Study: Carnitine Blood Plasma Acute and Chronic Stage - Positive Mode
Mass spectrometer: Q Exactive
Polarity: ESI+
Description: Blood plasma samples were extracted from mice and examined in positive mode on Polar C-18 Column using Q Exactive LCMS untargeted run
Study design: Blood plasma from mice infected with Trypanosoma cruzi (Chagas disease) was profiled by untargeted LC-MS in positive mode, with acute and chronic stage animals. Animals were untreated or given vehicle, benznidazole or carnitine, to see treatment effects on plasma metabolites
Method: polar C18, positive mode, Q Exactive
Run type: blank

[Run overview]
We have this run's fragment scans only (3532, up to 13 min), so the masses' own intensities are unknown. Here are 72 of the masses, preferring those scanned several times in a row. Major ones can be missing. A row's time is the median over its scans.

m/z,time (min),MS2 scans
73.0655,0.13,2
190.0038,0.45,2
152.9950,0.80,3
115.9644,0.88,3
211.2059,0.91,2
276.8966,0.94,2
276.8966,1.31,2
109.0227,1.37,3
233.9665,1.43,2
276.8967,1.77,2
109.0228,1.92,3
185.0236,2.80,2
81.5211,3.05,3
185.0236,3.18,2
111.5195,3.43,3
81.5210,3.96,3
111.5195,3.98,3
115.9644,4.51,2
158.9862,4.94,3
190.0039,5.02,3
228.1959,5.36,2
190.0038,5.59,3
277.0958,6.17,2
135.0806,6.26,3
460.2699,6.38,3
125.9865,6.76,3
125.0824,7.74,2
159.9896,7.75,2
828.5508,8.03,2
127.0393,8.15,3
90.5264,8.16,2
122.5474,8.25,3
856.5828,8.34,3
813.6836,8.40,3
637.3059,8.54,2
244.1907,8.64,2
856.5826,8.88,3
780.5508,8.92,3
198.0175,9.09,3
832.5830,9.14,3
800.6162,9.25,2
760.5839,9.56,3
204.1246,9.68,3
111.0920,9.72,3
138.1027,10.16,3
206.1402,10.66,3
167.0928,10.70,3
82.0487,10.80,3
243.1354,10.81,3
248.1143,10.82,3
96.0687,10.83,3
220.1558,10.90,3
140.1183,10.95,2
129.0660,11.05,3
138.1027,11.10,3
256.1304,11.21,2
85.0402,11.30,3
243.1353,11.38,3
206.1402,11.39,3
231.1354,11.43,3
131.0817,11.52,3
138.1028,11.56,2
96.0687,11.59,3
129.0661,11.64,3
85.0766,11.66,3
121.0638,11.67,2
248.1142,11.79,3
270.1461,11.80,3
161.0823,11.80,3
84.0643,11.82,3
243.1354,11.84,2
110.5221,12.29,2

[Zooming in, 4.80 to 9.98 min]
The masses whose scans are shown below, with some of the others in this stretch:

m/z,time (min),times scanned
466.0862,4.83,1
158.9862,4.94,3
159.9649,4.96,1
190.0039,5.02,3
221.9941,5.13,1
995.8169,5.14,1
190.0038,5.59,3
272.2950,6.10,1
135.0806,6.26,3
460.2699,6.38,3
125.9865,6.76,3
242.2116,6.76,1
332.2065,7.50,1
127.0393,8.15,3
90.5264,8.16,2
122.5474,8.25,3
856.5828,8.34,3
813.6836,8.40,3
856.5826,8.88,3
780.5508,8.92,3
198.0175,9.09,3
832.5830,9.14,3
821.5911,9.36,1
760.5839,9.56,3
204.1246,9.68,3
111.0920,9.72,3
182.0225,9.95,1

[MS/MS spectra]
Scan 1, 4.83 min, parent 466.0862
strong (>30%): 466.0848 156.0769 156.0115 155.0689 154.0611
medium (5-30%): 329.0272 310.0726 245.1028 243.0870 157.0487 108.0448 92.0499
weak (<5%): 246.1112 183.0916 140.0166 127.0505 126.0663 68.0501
Peaks explained: 156.0769 C6H10N3O2+, 156.0115 C6H6NO2S+, 154.0611 C6H8N3O2+. [M+H]+ of C18H19N5O6S2; best candidate, uncertain: COc1cc(NS(=O)(=O)c2ccc(NS(=O)(=O)c3ccc(N)cc3)cc2)nc(OC)n1. Confidence 0.65. Likely class: Benzene and substituted derivatives.
Candidates for C18H19N5O6S2 [M+H]+, with the chance of each:
  COc1cc(NS(=O)(=O)c2ccc(NS(=O)(=O)c3ccc(N)cc3)cc2)nc(OC)n1 (0.65)
  COc1ncnc(NS(=O)(=O)c2ccc(NS(=O)(=O)c3ccc(N)cc3)cc2)c1OC (0.08)
  not listed (0.27)

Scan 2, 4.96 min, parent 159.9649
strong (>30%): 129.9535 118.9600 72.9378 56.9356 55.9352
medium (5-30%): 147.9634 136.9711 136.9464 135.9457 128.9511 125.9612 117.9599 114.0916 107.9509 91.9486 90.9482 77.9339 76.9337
Likely inorganic or metal-containing ion. Confidence 0.80.

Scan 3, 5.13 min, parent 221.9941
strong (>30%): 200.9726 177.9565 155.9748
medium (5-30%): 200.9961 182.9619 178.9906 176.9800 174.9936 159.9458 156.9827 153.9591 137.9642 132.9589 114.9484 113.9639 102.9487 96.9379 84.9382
Likely inorganic or metal-containing ion. Confidence 0.65.

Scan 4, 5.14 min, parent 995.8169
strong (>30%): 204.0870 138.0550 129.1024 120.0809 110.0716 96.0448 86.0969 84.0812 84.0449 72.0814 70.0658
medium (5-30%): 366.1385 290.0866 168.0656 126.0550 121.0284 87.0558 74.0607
Low-mass fragments fit 120.0809 C8H10N+, 86.0969 C5H12N+, 84.0812 C5H10N+, 84.0449 C4H6NO+, 70.0658 C4H8N+. Commonly read as 120.0809 (phenylalanine immonium), 86.0969 (leucine or isoleucine immonium), 84.0812 (lysine or pipecolate immonium), though other structures fit.

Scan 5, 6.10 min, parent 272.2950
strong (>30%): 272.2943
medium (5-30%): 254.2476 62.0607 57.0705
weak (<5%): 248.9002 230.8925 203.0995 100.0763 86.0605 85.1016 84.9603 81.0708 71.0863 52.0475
C17H38NO+; most likely C17H37NO as [M+H]+. No structure assigned. Confidence 0.89.
Candidates for C17H37NO [M+H]+, with the chance of each:
  CCCCCCCCCCCCCC(C)NCCO (in silico) (0.12)
  2-pentadecoxyethanamine, CCCCCCCCCCCCCCCOCCN (0.10)
  not listed (0.78)

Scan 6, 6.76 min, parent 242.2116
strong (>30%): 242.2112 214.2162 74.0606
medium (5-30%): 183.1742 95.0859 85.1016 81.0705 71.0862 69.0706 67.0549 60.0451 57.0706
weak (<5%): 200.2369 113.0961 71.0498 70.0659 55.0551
Neutral losses: CO to 214.2162. Composition C14H28NO2+; not identified further.

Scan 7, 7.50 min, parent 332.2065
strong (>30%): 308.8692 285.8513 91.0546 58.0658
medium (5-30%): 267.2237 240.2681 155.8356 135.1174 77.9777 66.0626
Low-mass fragments fit 135.1174 C10H15+, 91.0546 C7H7+, 58.0658 C3H8N+. Commonly read as 91.0546 (benzyl or tropylium), though other structures fit.

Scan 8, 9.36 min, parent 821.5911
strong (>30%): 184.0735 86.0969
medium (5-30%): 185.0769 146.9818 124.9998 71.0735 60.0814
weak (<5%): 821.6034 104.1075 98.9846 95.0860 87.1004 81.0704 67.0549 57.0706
Low-mass fragments fit 86.0969 C5H12N+, 60.0814 C3H10N+.

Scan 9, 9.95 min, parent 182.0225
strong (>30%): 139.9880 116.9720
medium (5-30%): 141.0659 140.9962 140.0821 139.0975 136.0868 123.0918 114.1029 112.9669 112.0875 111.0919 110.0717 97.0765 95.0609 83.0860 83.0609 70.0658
Low-mass fragments fit 70.0658 C4H8N+. Commonly read as 70.0658 (proline immonium), though other structures fit.

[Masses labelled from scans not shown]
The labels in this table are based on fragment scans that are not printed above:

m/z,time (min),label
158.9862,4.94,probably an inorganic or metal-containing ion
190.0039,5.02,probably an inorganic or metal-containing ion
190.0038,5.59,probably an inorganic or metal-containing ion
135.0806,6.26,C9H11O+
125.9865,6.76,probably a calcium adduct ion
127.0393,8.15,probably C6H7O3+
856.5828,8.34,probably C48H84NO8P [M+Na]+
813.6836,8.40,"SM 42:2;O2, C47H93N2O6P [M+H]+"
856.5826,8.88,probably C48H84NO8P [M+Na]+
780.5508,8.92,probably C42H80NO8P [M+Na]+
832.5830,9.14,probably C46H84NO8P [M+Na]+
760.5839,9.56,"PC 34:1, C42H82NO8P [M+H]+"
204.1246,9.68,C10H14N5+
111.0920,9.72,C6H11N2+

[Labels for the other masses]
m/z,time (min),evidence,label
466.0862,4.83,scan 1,"tentatively COc1cc(NS(=O)(=O)c2ccc(NS(=O)(=O)c3ccc(N)cc3)cc2)nc(OC)n1, C18H19N5O6S2 [M+H]+, often an added standard"
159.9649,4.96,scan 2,probably an inorganic or metal-containing ion
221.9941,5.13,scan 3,probably an inorganic or metal-containing ion
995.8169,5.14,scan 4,not assigned
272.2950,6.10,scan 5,probably C17H37NO [M+H]+
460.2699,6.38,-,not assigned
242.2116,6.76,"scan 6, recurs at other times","probably C14H28NO2+ (perhaps background, or a peak's tail)"
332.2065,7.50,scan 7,not assigned
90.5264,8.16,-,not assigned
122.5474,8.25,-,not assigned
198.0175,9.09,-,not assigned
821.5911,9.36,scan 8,not assigned
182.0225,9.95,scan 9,not assigned